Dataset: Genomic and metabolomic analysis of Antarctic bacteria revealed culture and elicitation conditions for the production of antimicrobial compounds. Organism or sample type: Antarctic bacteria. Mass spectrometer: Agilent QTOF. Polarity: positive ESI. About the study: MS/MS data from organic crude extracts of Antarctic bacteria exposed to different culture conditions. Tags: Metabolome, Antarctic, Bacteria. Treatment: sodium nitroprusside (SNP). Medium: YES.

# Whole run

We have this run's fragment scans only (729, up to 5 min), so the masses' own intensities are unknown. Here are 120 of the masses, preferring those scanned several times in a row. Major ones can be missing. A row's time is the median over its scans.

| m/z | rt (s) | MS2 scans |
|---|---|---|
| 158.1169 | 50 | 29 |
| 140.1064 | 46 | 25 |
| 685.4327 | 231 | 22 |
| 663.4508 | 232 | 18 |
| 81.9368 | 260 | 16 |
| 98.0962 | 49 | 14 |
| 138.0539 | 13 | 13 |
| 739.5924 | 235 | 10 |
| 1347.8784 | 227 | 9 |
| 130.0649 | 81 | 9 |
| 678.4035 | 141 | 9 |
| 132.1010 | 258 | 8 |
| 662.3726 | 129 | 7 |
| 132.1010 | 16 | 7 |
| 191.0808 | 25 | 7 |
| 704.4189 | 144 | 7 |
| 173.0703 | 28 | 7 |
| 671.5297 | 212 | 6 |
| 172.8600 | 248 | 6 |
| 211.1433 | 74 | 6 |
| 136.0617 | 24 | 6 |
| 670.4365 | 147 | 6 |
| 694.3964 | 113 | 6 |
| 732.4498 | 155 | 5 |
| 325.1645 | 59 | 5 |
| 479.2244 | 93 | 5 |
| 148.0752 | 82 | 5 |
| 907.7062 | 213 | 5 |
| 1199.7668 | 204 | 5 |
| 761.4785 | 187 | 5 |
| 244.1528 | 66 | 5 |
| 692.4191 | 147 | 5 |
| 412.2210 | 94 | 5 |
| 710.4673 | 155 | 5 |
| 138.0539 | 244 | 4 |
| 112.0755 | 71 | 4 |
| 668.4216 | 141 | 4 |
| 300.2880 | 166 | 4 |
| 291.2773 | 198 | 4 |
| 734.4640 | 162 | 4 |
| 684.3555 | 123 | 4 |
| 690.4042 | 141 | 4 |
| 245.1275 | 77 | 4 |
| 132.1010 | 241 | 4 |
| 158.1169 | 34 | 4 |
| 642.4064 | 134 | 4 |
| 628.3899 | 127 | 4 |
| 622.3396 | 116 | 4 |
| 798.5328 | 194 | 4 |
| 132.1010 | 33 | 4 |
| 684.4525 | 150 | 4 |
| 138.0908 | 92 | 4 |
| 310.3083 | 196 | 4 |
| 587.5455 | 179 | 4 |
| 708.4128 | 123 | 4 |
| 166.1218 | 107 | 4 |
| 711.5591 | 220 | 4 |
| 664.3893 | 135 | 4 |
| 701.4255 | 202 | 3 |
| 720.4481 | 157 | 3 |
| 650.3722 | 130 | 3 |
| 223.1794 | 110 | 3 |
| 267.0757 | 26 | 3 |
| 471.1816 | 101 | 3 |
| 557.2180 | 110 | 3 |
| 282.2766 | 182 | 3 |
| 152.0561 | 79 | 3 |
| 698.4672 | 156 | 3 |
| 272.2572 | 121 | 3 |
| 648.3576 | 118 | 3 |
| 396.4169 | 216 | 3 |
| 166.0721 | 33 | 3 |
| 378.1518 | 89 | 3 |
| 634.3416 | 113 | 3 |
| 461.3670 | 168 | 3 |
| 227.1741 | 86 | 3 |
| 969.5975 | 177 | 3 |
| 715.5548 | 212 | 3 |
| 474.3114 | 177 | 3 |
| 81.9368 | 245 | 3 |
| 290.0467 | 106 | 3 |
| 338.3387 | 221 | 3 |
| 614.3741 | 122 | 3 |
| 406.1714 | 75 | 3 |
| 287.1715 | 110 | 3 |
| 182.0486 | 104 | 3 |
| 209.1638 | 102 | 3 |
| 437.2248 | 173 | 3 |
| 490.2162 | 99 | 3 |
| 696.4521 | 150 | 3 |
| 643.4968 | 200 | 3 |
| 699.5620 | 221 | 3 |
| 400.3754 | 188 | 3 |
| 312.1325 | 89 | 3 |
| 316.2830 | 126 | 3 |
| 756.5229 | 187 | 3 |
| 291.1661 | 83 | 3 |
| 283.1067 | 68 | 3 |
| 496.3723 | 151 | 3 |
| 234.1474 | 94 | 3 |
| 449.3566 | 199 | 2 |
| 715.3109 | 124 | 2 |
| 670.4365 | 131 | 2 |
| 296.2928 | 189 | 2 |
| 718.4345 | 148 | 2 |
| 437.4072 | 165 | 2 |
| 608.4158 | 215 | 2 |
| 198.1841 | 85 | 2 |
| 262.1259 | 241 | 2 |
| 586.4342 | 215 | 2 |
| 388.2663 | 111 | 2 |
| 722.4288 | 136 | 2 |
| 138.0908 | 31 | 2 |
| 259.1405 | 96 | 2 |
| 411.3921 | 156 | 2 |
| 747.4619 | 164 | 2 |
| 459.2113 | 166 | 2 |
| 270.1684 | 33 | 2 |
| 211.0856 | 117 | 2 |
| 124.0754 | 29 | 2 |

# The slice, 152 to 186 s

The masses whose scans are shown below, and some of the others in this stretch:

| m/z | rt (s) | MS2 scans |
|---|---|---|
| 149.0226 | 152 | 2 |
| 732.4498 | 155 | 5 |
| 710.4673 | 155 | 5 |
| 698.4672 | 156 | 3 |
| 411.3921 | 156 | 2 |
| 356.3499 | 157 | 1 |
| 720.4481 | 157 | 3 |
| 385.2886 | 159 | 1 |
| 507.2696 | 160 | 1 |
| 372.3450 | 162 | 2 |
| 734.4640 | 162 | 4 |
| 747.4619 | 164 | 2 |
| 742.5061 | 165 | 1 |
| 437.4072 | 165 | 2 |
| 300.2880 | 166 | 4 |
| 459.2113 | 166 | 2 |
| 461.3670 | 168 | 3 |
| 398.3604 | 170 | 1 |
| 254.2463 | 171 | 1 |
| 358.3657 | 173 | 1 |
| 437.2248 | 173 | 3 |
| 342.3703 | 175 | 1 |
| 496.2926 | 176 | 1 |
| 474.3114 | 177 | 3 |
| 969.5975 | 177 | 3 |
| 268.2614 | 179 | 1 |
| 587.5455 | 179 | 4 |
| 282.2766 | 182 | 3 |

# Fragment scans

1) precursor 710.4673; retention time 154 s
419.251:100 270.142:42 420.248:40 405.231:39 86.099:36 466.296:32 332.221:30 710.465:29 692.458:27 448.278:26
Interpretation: Formula C40H58F3N7O ([M+H]+), rings plus double bonds: 14. No structure assigned.
Assigned peaks: 270.142: C13H18F2N3O+ | 405.231: C26H30FN2O+ | 466.296: C27H37FN5O+ | 692.458: C40H57F3N7+ loss of H2O | 710.465: C40H59F3N7O+ precursor

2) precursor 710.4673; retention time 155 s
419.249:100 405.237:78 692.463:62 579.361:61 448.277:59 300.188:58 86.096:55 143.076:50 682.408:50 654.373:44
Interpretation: Fragments with one fitting formula: 86.096 C5H12N+. Formula: undetermined. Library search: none.

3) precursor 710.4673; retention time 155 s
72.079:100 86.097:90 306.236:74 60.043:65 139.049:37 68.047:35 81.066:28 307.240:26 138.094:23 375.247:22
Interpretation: Fragments with one fitting formula: 86.097 C5H12N+, 60.043 C2H6NO+. Formula: undetermined. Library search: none.

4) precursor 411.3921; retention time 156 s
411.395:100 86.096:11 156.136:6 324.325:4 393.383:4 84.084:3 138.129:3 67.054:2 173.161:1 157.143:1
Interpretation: Mass differences fit H2O to 393.383. Candidate ion formulas, none certain: C25H51N2O2+ 0.85. If right, neutral C25H50N2O2, [M+H]+. If C25H51N2O2+: fragments: 393.383 C25H49N2O+, 324.325 C21H42NO+, 156.136 C9H18NO+, 86.096 C5H12N+, 67.054 C5H7+. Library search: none.

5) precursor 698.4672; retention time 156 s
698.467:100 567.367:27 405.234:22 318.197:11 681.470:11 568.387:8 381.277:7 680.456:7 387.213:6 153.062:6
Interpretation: Mass differences fit H2O to 680.456. Formula: undetermined. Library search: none.

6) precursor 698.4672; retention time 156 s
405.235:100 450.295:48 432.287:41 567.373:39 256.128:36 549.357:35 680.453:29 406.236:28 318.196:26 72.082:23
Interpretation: Mass differences fit H2O to 680.453. Fragments with one fitting formula: 72.082 C4H10N+. Formula: undetermined. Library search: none.

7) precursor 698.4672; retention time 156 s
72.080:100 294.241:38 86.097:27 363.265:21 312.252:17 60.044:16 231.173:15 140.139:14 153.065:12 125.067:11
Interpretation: Fragments with one fitting formula: 86.097 C5H12N+, 72.080 C4H10N+, 60.044 C2H6NO+. Formula: undetermined. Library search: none.

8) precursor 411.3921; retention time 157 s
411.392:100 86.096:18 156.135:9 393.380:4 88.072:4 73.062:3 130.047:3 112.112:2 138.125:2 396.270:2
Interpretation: Mass differences fit H2O to 393.380. Fragments with one fitting formula: 112.112 C7H14N+, 86.096 C5H12N+. Formula: undetermined. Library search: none.

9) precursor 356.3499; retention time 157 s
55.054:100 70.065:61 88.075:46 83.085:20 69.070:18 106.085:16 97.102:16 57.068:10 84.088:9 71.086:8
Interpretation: Tentatively n-oleyldiethanolamine, CCCCCCCCC=CCCCCCCCCN(CCO)CCO or a related isomer (C22H45NO2, [M+H]+).
Assigned peaks: 55.054: C4H7+ | 69.070: C5H9+ | 70.065: C4H8N+ | 71.086: C5H11+ | 83.085: C6H11+ | 88.075: C4H10NO+ | 97.102: C7H13+ | 106.085: C4H12NO2+

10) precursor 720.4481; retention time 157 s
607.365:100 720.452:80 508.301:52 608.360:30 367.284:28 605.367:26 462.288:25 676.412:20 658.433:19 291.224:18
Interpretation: Formula: undetermined. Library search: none.

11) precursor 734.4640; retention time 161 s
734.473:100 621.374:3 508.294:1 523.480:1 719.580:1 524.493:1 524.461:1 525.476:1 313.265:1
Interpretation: Ion formula probably C36H65N5NaO9+. A better scan would help confirm this.
Assigned peaks: 313.265: C21H33N2+ | 734.473: C36H65N5NaO9+ precursor

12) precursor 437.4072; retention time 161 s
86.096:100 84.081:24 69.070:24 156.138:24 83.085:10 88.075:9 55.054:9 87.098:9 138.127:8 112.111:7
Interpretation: Fragments with one fitting formula: 112.111 C7H14N+, 88.075 C4H10NO+, 86.096 C5H12N+, 84.081 C5H10N+, 83.085 C6H11+, 69.070 C5H9+, 55.054 C4H7+. Candidate ion formulas, none certain: C27H53N2O2+ 0.29. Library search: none.

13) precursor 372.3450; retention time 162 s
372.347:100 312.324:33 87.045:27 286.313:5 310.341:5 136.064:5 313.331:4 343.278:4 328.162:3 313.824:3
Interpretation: Ion formula probably C22H46NO3+. A better scan would help confirm this.
Assigned peaks: 87.045: C4H7O2+ | 312.324: C20H42NO+ loss of C2H4O2 | 372.347: C22H46NO3+ precursor

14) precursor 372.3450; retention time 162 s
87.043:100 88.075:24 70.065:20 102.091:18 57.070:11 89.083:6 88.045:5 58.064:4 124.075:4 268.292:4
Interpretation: Ion formula probably C22H46NO3+. A better scan would help confirm this.
Assigned peaks: 57.070: C4H9+ | 58.064: C3H8N+ | 70.065: C4H8N+ | 87.043: C4H7O2+ | 88.075: C4H10NO+ | 102.091: C5H12NO+ | 124.075: C7H10NO+

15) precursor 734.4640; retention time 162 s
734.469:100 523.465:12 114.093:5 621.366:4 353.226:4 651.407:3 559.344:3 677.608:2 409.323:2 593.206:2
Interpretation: Ion formula probably C36H65N5NaO9+. A better scan would help confirm this.

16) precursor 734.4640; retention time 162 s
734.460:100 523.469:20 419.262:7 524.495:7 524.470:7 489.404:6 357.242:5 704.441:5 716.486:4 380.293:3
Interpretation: Ion formula probably C36H65N5NaO9+. A better scan would help confirm this.
Assigned peaks: 524.495: C35H62N3+ | 734.460: C36H65N5NaO9+ precursor

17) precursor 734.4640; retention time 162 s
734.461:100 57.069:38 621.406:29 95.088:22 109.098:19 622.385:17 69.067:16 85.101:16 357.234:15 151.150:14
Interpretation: Ion formula probably C36H65N5NaO9+. A better scan would help confirm this.
Assigned peaks: 57.069: C4H9+ | 85.101: C6H13+ | 734.461: C36H65N5NaO9+ precursor

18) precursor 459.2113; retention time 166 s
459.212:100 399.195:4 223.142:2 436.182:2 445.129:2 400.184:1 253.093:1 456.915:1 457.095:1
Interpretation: Ion formula probably C27H32NaO5+. This ion alone may not settle the call.

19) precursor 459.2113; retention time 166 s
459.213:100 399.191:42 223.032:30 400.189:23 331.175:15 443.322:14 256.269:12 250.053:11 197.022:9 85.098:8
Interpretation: Ion formula probably C27H32NaO5+. This ion alone may not settle the call.

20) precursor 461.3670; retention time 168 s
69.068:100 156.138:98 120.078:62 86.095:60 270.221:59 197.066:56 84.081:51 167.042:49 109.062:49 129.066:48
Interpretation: Fragments with one fitting formula: 86.095 C5H12N+, 84.081 C5H10N+. Formula: undetermined. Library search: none.

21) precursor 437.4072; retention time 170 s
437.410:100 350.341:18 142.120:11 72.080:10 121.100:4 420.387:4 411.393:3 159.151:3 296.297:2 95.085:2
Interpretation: Ion formula probably C27H53N2O2+.
Assigned peaks: 72.080: C4H10N+ | 95.085: C7H11+ | 121.100: C9H13+ | 296.297: C19H38NO+ loss of C8H15NO | 350.341: C23H44NO+ loss of C4H9NO | 411.393: C25H51N2O2+ loss of C2H2 | 420.387: C27H50NO2+ loss of NH3 | 437.410: C27H53N2O2+ precursor

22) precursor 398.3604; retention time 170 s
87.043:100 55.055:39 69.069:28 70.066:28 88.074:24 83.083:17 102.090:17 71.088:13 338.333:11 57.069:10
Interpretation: Ion formula C24H48NO3+; adduct and structure open. A better scan would help confirm this.
Assigned peaks: 55.055: C4H7+ | 57.069: C4H9+ | 69.069: C5H9+ | 70.066: C4H8N+ | 87.043: C4H7O2+ | 88.074: C4H10NO+ | 102.090: C5H12NO+
Possible structures for C24H48NO3 [M]+ (probability): CCCCCCCCC=CCCCCCCCC(=O)OCC[N+](C)(C)CCO: 37% | not listed: 63%

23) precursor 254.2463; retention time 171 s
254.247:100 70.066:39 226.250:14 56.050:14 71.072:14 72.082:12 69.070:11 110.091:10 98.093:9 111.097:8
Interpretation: Ion C16H32NO+, likely [M+H]+ of C16H31NO; structure open.
Assigned peaks: 56.050: C3H6N+ loss of C13H26O | 69.070: C5H9+ loss of C11H23NO | 70.066: C4H8N+ loss of C12H24O | 72.082: C4H10N+ loss of C12H22O | 226.250: C15H32N+ loss of CO | 254.247: C16H32NO+ precursor

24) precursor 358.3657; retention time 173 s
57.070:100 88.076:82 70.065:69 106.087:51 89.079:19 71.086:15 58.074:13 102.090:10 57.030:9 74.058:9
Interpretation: Ion formula C22H48NO2+; adduct and structure open.
Assigned peaks: 57.070: C4H9+ | 71.086: C5H11+

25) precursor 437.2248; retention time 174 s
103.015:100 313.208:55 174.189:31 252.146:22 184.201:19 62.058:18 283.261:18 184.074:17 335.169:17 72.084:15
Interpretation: Formula: undetermined. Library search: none.

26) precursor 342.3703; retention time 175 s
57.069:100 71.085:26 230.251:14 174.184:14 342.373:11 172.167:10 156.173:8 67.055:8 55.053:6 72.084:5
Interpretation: Ion C22H48NO+, likely [M+H]+ of C22H47NO; structure open. Class: Organonitrogen compounds.
Assigned peaks: 55.053: C4H7+ | 57.069: C4H9+ | 67.055: C5H7+ | 71.085: C5H11+ | 156.173: C10H22N+ loss of C12H26O | 174.184: C10H24NO+ loss of C12H24 | 342.373: C22H48NO+ precursor
Possible structures for C22H47NO [M+H]+ (probability): CCCCCCCCCCCCN(CCO)CCCCCCCC (in silico): 11% | not listed: 89%

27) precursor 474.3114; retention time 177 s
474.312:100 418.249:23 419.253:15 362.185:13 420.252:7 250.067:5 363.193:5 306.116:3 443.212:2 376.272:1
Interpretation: Ion formula probably C28H45NO3P+.
Assigned peaks: 362.185: C20H29NO3P+ loss of C8H16 | 418.249: C24H37NO3P+ loss of C4H8 | 474.312: C28H45NO3P+ precursor
Possible structures for C28H44NO3P [M+H]+ (probability): CC(C)(C)c1ccc(OP(N)(=O)Oc2ccc(C(C)(C)C)cc2C(C)(C)C)c(C(C)(C)C)c1 (in silico): 13% | not listed: 87%

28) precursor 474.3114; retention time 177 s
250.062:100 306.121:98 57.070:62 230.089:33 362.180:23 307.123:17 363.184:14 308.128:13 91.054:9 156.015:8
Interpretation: Ion C28H45NO3P+, likely [M+H]+ of C28H44NO3P; structure open.
Assigned peaks: 57.070: C4H9+ | 91.054: C7H7+ | 306.121: C16H21NO3P+ loss of C12H24
Possible structures for C28H44NO3P [M+H]+ (probability): CC(C)(C)c1ccc(OP(N)(=O)Oc2ccc(C(C)(C)C)cc2C(C)(C)C)c(C(C)(C)C)c1 (in silico): 18% | not listed: 82%

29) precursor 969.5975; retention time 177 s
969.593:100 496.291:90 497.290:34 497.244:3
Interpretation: Elutes with scan 28, and the two masses fit one molecule, C28H44NO3P, as [M+H]+ there and [2M+Na]+ here. So this ion is probably C56H88N2NaO6P2+.

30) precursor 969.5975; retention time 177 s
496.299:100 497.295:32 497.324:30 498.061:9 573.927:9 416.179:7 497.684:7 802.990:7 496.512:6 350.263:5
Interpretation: Elutes with scan 28, and the two masses fit one molecule, C28H44NO3P, as [M+H]+ there and [2M+Na]+ here. So this ion is probably C56H88N2NaO6P2+.
Assigned peaks: 350.263: C19H37NNaO3+

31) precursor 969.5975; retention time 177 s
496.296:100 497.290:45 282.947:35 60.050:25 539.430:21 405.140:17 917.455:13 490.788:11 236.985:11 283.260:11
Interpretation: Comes out with scan 28, and together they fit one molecule, C28H44NO3P, as [M+H]+ there and [2M+Na]+ here. The ion is then C56H88N2NaO6P2+.
Assigned peaks: 283.260: C18H35O2+

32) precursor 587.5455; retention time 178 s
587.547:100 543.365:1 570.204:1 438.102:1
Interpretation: Ion formula C36H72N2NaO2+; adduct and structure open. This ion alone may not settle the call.

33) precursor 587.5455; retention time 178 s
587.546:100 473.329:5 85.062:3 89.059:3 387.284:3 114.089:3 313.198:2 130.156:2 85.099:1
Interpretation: Ion formula C36H72N2NaO2+; adduct and structure open. This ion alone may not settle the call.

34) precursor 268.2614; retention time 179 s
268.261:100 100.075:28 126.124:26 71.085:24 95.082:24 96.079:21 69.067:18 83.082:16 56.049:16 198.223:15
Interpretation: Fragments with one fitting formula: 71.085 C5H11+, 56.049 C3H6N+. Formula: undetermined. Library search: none.

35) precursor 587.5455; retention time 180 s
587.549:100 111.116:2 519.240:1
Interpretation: Tentatively N-[2-(hexadecanoylamino)ethyl]octadecanamide, CCCCCCCCCCCCCCCCCC(=O)NCCNC(=O)CCCCCCCCCCCCCCC or a related isomer (C36H72N2O2, [M+Na]+). This ion alone may not settle the call.
Assigned peaks: 111.116: C8H15+ | 587.549: C36H72N2NaO2+ precursor

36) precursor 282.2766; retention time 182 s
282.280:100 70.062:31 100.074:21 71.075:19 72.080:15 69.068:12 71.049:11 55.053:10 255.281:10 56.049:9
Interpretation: Ion formula probably C18H36NO+. A better scan would help confirm this.

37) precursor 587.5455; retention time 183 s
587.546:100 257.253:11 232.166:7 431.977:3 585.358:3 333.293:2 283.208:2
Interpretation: Ion formula C36H72N2NaO2+; adduct and structure open. This ion alone may not settle the call.

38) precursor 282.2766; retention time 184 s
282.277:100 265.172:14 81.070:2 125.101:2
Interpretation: Ion formula C18H36NO+; adduct and structure open. A better scan would help confirm this.

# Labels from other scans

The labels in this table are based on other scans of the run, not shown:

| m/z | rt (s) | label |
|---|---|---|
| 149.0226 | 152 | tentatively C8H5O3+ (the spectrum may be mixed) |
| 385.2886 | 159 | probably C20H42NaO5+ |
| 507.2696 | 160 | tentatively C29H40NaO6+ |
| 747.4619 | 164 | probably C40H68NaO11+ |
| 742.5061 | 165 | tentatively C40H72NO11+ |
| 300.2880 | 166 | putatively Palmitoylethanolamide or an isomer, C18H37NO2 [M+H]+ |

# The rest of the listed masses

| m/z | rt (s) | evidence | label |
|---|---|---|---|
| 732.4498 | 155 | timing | probably [M+Na]+ of the molecule that gives 710.4673 (C40H58F3N7O) |
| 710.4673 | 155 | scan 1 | probably C40H58F3N7O [M+H]+ |
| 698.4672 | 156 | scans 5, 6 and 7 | unassigned |
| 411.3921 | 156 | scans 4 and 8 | unassigned |
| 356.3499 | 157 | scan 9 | tentatively n-oleyldiethanolamine or an isomer, C22H45NO2 [M+H]+, usually a lab contaminant |
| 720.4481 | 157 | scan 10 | unassigned |
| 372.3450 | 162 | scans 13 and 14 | tentatively C22H46NO3+ |
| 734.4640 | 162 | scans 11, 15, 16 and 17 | tentatively C36H65N5NaO9+ |
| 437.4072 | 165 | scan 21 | tentatively C27H53N2O2+ |
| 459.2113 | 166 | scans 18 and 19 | tentatively C27H32NaO5+ |
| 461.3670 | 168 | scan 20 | unassigned |
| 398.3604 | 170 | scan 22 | probably C24H48NO3+ |
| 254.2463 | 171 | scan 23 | probably C16H31NO [M+H]+ |
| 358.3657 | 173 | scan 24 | C22H48NO2+ |
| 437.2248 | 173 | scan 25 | unassigned |
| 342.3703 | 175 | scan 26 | probably C22H47NO [M+H]+ |
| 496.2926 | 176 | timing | probably [M+Na]+ of the molecule that gives 474.3114 (C28H44NO3P) |
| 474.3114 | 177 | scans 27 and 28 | probably C28H44NO3P [M+H]+ |
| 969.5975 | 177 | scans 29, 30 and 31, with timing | probably [2M+Na]+ of the molecule that gives 474.3114 (C28H44NO3P) |
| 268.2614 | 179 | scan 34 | unassigned |
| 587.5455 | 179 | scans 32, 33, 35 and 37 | tentatively N-[2-(hexadecanoylamino)ethyl]octadecanamide or an isomer, C36H72N2O2 [M+Na]+, usually a lab contaminant |
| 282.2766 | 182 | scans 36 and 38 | tentatively C18H36NO+ |

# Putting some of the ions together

- At 155 s, 2 masses probably come from one molecule, C40H58F3N7O: 710.4673 [M+H]+ and 732.4498 [M+Na]+.
- At 177 s, 3 masses probably come from one molecule, C28H44NO3P: 474.3114 [M+H]+, 496.2926 [M+Na]+ and 969.5975 [2M+Na]+.